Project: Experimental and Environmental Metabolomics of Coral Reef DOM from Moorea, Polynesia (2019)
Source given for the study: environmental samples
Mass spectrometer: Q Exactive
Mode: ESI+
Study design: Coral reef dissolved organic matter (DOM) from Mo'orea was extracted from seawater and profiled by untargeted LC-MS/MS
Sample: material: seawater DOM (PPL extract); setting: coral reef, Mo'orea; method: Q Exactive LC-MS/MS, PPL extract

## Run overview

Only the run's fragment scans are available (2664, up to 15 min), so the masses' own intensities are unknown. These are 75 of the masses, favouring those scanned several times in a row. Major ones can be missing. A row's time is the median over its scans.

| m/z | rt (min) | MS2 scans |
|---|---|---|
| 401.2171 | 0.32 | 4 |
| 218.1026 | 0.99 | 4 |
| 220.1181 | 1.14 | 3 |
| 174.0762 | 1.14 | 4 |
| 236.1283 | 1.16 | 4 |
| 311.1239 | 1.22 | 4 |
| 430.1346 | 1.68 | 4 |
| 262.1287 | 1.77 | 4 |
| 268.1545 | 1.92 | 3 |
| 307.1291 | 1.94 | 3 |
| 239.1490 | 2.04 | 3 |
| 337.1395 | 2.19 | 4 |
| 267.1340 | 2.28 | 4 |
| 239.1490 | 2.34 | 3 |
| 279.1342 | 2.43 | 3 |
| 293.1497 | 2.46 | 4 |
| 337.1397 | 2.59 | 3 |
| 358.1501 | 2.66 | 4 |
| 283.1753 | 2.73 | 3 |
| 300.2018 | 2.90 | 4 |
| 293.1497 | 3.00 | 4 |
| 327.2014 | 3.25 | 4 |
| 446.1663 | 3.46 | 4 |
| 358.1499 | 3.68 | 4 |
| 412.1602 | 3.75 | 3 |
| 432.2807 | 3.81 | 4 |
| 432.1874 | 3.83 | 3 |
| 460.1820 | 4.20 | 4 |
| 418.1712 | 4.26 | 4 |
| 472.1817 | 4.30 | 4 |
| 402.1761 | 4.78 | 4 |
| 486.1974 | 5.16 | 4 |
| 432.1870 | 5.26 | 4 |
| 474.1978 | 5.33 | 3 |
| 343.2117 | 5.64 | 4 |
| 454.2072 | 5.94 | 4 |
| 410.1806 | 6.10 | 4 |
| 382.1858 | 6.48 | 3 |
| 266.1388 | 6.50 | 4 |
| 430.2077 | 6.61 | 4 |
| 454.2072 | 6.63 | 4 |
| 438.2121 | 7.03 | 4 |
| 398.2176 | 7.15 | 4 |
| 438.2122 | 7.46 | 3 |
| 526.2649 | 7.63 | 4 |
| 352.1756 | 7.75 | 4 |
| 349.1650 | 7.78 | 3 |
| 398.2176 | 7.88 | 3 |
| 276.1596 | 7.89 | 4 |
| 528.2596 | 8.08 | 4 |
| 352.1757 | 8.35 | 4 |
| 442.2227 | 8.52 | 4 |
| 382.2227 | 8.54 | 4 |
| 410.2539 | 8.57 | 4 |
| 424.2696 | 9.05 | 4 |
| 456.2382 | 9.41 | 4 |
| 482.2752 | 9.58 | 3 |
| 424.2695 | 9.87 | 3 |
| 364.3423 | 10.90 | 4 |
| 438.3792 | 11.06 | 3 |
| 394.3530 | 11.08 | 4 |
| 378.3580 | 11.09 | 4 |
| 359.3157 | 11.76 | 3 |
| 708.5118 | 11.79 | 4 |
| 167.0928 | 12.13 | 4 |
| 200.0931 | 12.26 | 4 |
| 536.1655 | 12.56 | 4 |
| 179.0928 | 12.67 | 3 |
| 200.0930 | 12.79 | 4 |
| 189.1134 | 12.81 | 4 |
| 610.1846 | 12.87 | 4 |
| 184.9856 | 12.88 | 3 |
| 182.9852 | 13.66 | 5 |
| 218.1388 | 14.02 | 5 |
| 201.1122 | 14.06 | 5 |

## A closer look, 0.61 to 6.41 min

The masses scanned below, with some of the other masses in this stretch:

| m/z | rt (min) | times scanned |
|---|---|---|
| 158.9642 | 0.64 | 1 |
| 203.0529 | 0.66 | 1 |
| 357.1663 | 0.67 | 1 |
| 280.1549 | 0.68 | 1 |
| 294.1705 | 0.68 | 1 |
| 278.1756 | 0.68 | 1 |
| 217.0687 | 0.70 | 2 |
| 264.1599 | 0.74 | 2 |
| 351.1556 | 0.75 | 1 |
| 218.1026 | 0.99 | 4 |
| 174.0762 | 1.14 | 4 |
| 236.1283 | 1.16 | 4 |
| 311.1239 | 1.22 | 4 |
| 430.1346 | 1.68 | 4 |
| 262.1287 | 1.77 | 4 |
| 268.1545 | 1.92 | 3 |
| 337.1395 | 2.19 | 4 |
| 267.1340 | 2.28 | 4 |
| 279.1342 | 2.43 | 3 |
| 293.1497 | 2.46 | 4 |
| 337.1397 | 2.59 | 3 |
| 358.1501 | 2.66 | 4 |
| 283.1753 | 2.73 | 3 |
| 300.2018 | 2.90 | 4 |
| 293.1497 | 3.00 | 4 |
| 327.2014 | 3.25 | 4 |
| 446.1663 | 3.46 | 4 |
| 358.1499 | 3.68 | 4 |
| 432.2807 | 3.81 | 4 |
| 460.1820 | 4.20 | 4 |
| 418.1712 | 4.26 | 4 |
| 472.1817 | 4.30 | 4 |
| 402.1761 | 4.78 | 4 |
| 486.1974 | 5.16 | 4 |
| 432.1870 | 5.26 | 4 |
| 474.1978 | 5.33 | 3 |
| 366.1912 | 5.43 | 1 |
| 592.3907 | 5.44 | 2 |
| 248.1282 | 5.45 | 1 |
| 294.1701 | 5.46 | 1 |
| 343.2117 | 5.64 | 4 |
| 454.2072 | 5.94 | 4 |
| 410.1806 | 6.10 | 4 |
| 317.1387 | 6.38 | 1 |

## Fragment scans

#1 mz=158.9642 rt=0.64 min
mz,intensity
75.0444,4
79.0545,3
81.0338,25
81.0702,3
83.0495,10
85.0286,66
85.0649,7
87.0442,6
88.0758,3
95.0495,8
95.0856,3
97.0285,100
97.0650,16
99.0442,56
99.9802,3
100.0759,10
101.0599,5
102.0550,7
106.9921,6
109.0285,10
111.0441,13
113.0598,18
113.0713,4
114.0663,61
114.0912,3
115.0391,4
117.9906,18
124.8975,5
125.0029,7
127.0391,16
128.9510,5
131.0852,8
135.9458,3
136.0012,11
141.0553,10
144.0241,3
Likely salt cluster ion. This scan alone may not settle the call.

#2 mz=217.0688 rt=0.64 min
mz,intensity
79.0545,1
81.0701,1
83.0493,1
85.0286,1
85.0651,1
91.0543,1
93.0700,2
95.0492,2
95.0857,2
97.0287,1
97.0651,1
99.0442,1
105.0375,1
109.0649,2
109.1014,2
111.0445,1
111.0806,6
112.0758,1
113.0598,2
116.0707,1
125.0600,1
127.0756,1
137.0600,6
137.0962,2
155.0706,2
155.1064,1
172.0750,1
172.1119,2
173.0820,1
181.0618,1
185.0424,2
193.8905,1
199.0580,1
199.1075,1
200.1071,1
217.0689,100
Ion C7H14NaO6+, likely [M+Na]+ of C7H14O6; structure open. This scan alone may not settle the call.
Assigned peaks:
  79.0545 C6H7+
  81.0701 C6H9+
  83.0493 C5H7O+
  85.0286 C4H5O2+
  85.0651 C5H9O+
  91.0543 C7H7+
  95.0492 C6H7O+
  97.0287 C5H5O2+
  97.0651 C6H9O+
  99.0442 C5H7O2+
  109.0649 C7H9O+
  111.0445 C6H7O2+
  113.0598 C6H9O2+
  125.0600 C7H9O2+
  185.0424 C6H10NaO5+ loss of CH4O
  199.0580 C7H12NaO5+ loss of H2O
  217.0689 precursor

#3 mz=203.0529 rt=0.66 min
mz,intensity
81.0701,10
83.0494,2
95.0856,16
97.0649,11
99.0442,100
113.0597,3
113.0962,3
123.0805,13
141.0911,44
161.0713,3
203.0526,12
Tentative composition C6H12NaO6+. This scan alone may not settle the call.
Assigned peaks:
  99.0442 C5H7O2+
  203.0526 precursor

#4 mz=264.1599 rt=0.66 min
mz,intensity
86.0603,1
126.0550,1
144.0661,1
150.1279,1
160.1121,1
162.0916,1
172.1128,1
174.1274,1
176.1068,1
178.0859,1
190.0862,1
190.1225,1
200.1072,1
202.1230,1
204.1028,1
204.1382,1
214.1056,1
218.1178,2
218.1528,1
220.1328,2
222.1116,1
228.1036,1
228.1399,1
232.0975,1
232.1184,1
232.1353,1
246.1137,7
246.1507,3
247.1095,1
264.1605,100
The ion is C15H22NO3+.
Assigned peaks:
  86.0603 C4H8NO+
  126.0550 C6H8NO2+
  144.0661 C6H10NO3+
  150.1279 C10H16N+
  160.1121 C11H14N+
  162.0916 C10H12NO+
  172.1128 C12H14N+ loss of C3H8O3
  174.1274 C12H16N+ loss of C3H6O3
  176.1068 C11H14NO+ loss of C4H8O2
  178.0859 C10H12NO2+ loss of C5H10O
  190.0862 C11H12NO2+ loss of C4H10O
  190.1225 C12H16NO+ loss of C3H6O2
  200.1072 C13H14NO+
  202.1230 C13H16NO+ loss of C2H6O2
  204.1028 C12H14NO2+ loss of C3H8O
  204.1382 C13H18NO+ loss of C2H4O2
  218.1178 C13H16NO2+ loss of C2H6O
  220.1328 C13H18NO2+ loss of C2H4O
  264.1605 precursor

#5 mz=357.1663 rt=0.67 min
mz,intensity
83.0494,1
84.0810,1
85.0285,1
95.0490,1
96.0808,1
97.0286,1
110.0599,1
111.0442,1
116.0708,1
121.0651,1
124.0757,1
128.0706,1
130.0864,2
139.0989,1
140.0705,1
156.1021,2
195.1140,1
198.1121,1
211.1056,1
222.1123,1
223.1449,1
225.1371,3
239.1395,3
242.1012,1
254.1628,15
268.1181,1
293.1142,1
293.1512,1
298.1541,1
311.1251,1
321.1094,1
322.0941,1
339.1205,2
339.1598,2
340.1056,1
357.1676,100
Tentative composition C16H25N2O7+. Another ion of the same compound would help confirm this.
Assigned peaks:
  83.0494 C5H7O+
  84.0810 C5H10N+
  85.0285 C4H5O2+
  95.0490 C6H7O+
  96.0808 C6H10N+
  97.0286 C5H5O2+
  110.0599 C6H8NO+
  111.0442 C6H7O2+
  116.0708 C5H10NO2+
  121.0651 C8H9O+
  124.0757 C7H10NO+
  128.0706 C6H10NO2+
  130.0864 C6H12NO2+
  140.0705 C7H10NO2+
  156.1021 C8H14NO2+
  198.1121 C10H16NO3+
  222.1123 C12H16NO3+
  223.1449 C12H19N2O2+
  225.1371 C12H19NO3+•
  239.1395 C12H19N2O3+
  254.1628 C13H22N2O3+•
  268.1181 C13H18NO5+ loss of C3H7NO2
  293.1142 C14H17N2O5+
  357.1676 precursor

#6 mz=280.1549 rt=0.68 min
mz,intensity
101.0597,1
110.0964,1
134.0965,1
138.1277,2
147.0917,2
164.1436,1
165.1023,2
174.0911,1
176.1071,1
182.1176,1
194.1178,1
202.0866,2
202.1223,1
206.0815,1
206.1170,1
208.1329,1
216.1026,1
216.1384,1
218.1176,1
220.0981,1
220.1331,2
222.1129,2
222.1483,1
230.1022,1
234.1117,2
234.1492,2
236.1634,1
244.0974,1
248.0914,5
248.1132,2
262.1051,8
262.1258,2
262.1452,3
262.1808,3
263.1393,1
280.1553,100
Tentative composition C15H22NO4+. This scan alone may not settle the call.

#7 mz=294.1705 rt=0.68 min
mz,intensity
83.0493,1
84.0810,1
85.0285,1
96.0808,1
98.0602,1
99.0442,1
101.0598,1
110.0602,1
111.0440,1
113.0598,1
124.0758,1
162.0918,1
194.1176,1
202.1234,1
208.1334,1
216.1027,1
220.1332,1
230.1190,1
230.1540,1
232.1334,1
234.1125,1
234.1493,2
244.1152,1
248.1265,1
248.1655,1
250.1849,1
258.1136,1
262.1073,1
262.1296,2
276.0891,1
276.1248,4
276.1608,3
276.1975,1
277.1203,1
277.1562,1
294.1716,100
The ion is C16H24NO4+. This scan alone may not settle the call.
Assigned peaks:
  83.0493 C5H7O+
  84.0810 C5H10N+
  85.0285 C4H5O2+
  96.0808 C6H10N+
  98.0602 C5H8NO+
  99.0442 C5H7O2+
  101.0598 C5H9O2+
  110.0602 C6H8NO+
  111.0440 C6H7O2+
  113.0598 C6H9O2+
  124.0758 C7H10NO+
  162.0918 C10H12NO+
  194.1176 C11H16NO2+
  202.1234 C13H16NO+ loss of C3H8O3
  208.1334 C12H18NO2+ loss of C4H6O2
  216.1027 C13H14NO2+
  220.1332 C13H18NO2+ loss of C3H6O2
  230.1540 C15H20NO+ loss of CH2O2 + H2O
  232.1334 C14H18NO2+ loss of C2H6O2
  234.1125 C13H16NO3+ loss of C3H8O
  234.1493 C14H20NO2+ loss of C2H4O2
  248.1655 C15H22NO2+ loss of CH2O2
  294.1716 precursor

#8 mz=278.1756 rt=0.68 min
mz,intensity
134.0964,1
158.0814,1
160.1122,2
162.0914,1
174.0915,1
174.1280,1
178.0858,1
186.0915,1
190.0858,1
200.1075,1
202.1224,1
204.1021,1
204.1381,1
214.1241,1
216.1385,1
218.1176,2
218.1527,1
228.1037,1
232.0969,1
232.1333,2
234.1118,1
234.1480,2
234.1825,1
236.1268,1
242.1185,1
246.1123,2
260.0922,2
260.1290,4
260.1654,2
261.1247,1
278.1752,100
Tentative composition C16H24NO3+.
Assigned peaks:
  134.0964 C9H12N+
  158.0814 C7H12NO3+
  160.1122 C11H14N+
  162.0914 C10H12NO+
  174.0915 C11H12NO+
  174.1280 C12H16N+
  178.0858 C10H12NO2+
  190.0858 C11H12NO2+ loss of C5H12O
  200.1075 C13H14NO+
  202.1224 C13H16NO+ loss of C3H8O2
  204.1021 C12H14NO2+ loss of C4H10O
  204.1381 C13H18NO+ loss of C3H6O2
  216.1385 C14H18NO+ loss of C2H6O2
  218.1176 C13H16NO2+ loss of C3H8O
  232.1333 C14H18NO2+ loss of C2H6O
  234.1118 C13H16NO3+ loss of C3H8
  260.1654 C16H22NO2+ loss of H2O
  278.1752 precursor

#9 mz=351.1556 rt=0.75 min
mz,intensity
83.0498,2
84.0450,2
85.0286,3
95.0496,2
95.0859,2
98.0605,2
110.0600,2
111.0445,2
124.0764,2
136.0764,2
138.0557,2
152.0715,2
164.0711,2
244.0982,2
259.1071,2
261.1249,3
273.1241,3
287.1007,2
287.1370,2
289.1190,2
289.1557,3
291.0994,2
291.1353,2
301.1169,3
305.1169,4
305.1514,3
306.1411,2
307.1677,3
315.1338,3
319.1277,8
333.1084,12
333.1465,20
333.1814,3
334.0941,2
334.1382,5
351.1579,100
Neutral losses: 2 H2O to 315.1338, C2H4O2 to 291.1353. Fragments with one fitting formula: 111.0445 C6H7O2+, 110.0600 C6H8NO+, 98.0605 C5H8NO+, 95.0859 C7H11+, 95.0496 C6H7O+, 85.0286 C4H5O2+.

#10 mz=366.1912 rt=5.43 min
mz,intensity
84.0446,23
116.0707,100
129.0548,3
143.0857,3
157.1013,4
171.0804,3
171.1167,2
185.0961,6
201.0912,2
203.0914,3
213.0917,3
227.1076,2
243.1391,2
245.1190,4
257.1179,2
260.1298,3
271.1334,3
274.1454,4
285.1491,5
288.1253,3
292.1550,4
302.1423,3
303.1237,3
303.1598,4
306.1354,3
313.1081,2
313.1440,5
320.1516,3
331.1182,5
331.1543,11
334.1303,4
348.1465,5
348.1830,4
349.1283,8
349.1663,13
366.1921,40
The ion is C19H28NO6+.
Assigned peaks:
  84.0446 C4H6NO+
  116.0707 C5H10NO2+
  185.0961 C13H13O+
  285.1491 C18H21O3+
  292.1550 C16H22NO4+ loss of C3H6O2
  313.1440 C19H21O4+ loss of 2 H2O + NH3
  331.1543 C19H23O5+ loss of H2O + NH3
  366.1921 precursor

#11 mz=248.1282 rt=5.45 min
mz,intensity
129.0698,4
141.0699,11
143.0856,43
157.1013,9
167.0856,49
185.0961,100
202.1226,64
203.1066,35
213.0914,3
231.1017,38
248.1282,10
Ion C14H18NO3+, likely [M+H]+ of C14H17NO3; structure open.
Assigned peaks:
  141.0699 C11H9+
  143.0856 C11H11+
  157.1013 C12H13+ loss of C2H5NO3
  167.0856 C13H11+
  185.0961 C13H13O+ loss of CH5NO2
  202.1226 C13H16NO+ loss of CH2O2
  203.1066 C13H15O2+ loss of CH3NO
  231.1017 C14H15O3+ loss of NH3
  248.1282 precursor

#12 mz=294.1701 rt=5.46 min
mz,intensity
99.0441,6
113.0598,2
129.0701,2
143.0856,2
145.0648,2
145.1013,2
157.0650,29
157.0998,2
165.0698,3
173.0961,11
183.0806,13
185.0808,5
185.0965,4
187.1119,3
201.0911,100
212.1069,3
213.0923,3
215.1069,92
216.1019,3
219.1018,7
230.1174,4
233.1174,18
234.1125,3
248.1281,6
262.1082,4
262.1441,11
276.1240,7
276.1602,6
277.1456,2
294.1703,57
The ion is C16H24NO4+.
Assigned peaks:
  99.0441 C5H7O2+
  157.0650 C11H9O+
  173.0961 C12H13O+
  183.0806 C13H11O+
  185.0808 C9H13O4+
  201.0911 C13H13O2+
  215.1069 C14H15O2+
  219.1018 C13H15O3+ loss of C3H9NO
  230.1174 C14H16NO2+
  233.1174 C14H17O3+ loss of C2H7NO
  248.1281 C14H18NO3+ loss of C2H6O
  262.1441 C15H20NO3+ loss of CH4O
  276.1602 C16H22NO3+ loss of H2O
  294.1703 precursor

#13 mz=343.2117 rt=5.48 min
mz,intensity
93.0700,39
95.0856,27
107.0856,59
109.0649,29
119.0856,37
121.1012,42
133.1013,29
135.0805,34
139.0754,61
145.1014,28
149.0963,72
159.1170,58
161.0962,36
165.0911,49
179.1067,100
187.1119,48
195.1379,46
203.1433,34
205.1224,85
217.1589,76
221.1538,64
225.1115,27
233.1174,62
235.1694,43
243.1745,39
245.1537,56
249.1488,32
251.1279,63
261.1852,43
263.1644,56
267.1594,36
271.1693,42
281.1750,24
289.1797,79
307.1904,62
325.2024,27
The ion is C18H31O6+.
Assigned peaks:
  93.0700 C7H9+
  95.0856 C7H11+
  107.0856 C8H11+
  109.0649 C7H9O+
  119.0856 C9H11+
  121.1012 C9H13+
  133.1013 C10H13+
  135.0805 C9H11O+
  139.0754 C8H11O2+
  145.1014 C11H13+
  149.0963 C10H13O+
  159.1170 C12H15+
  161.0962 C11H13O+
  165.0911 C10H13O2+
  179.1067 C11H15O2+
  187.1119 C13H15O+
  195.1379 C12H19O2+
  217.1589 C15H21O+
  221.1538 C14H21O2+
  225.1115 C12H17O4+
  235.1694 C15H23O2+
  243.1745 C17H23O+
  245.1537 C16H21O2+
  249.1488 C15H21O3+
  261.1852 C17H25O2+
  263.1644 C16H23O3+
  267.1594 C15H23O4+ loss of C3H8O2
  271.1693 C18H23O2+
  281.1750 C16H25O4+ loss of C2H6O2
  289.1797 C18H25O3+ loss of 3 H2O
  307.1904 C18H27O4+ loss of 2 H2O

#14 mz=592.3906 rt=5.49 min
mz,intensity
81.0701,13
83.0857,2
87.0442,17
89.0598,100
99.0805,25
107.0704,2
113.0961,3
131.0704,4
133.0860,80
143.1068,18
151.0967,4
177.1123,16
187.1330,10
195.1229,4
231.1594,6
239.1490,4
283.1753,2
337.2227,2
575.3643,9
Ion C26H58NO13+, likely [M+NH4]+ of C26H54O13; structure open. Likely class: Organooxygen compounds.
Assigned peaks:
  81.0701 C6H9+
  87.0442 C4H7O2+
  89.0598 C4H9O2+
  99.0805 C6H11O+
  131.0704 C6H11O3+
  133.0860 C6H13O3+
  143.1068 C8H15O2+
  177.1123 C8H17O4+
  187.1330 C10H19O3+
  195.1229 C8H19O5+
  231.1594 C12H23O4+
  575.3643 C26H55O13+ loss of NH3

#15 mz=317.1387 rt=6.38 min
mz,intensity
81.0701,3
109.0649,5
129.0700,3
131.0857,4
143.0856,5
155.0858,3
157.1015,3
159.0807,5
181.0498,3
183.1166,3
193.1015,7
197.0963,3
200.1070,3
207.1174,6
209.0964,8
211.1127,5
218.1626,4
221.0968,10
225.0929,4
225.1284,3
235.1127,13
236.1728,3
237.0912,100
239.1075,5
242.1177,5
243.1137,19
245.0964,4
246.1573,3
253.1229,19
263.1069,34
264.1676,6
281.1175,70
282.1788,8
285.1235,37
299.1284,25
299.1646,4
Ion C18H21O5+, likely [M+H]+ of C18H20O5; structure open.
Assigned peaks:
  109.0649 C7H9O+
  143.0856 C11H11+
  159.0807 C11H11O+
  193.1015 C15H13+
  207.1174 C16H15+
  209.0964 C15H13O+
  211.1127 C15H15O+
  221.0968 C16H13O+
  235.1127 C17H15O+
  237.0912 C16H13O2+
  239.1075 C16H15O2+ loss of C2H6O3
  253.1229 C17H17O2+ loss of CH2O2 + H2O
  263.1069 C18H15O2+ loss of 3 H2O
  281.1175 C18H17O3+ loss of 2 H2O
  299.1284 C18H19O4+ loss of H2O

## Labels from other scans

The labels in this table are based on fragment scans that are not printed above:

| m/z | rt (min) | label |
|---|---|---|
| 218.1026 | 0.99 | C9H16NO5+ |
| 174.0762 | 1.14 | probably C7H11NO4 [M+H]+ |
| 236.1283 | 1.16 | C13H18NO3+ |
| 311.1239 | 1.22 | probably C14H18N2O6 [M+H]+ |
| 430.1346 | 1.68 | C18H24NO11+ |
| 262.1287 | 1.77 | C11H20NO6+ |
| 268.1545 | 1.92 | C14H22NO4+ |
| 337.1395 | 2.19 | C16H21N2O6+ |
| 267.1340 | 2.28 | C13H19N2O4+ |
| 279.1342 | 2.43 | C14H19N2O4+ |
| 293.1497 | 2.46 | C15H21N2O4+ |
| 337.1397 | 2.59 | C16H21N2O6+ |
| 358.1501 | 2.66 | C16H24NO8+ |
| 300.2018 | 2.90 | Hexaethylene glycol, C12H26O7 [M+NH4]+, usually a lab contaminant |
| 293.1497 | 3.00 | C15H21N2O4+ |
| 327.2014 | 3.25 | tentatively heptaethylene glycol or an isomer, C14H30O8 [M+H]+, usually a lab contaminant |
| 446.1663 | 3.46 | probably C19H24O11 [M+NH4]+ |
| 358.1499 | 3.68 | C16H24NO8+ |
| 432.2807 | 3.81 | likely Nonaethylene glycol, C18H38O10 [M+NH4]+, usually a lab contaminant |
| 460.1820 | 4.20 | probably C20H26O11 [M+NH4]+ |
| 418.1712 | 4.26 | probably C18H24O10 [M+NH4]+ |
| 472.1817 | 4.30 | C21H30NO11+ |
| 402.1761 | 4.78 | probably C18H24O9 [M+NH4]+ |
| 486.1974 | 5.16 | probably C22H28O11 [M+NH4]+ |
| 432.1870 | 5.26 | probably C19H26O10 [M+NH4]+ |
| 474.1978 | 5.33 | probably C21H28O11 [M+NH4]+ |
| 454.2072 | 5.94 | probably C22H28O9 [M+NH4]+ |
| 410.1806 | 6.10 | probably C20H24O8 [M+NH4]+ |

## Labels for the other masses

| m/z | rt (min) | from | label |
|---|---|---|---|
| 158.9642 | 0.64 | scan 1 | probably a salt cluster ion |
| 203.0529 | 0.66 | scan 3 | tentatively C6H12NaO6+ |
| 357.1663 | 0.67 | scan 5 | tentatively C16H25N2O7+ |
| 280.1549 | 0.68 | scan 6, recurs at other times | tentatively C15H22NO4+ (perhaps background, or a peak's tail) |
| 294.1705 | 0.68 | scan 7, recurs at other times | probably C16H24NO4+ (perhaps background, or a peak's tail) |
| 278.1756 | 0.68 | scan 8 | tentatively C16H24NO3+ |
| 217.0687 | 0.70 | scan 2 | probably C7H14O6 [M+Na]+ |
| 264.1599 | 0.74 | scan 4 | C15H22NO3+ |
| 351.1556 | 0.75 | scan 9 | unlabelled |
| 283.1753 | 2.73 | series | probably a PEG-type polymer or detergent, in a series 44.026 Da apart in neutral mass |
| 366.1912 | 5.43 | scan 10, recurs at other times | C19H28NO6+ (perhaps background, or a peak's tail) |
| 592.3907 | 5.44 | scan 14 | probably C26H54O13 [M+NH4]+, in a PEG-type series, so probably a contaminant |
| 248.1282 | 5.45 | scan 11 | probably C14H17NO3 [M+H]+ |
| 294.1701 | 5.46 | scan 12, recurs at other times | C16H24NO4+ (perhaps background, or a peak's tail) |
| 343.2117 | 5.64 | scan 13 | C18H31O6+ |
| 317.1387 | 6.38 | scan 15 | probably C18H20O5 [M+H]+ |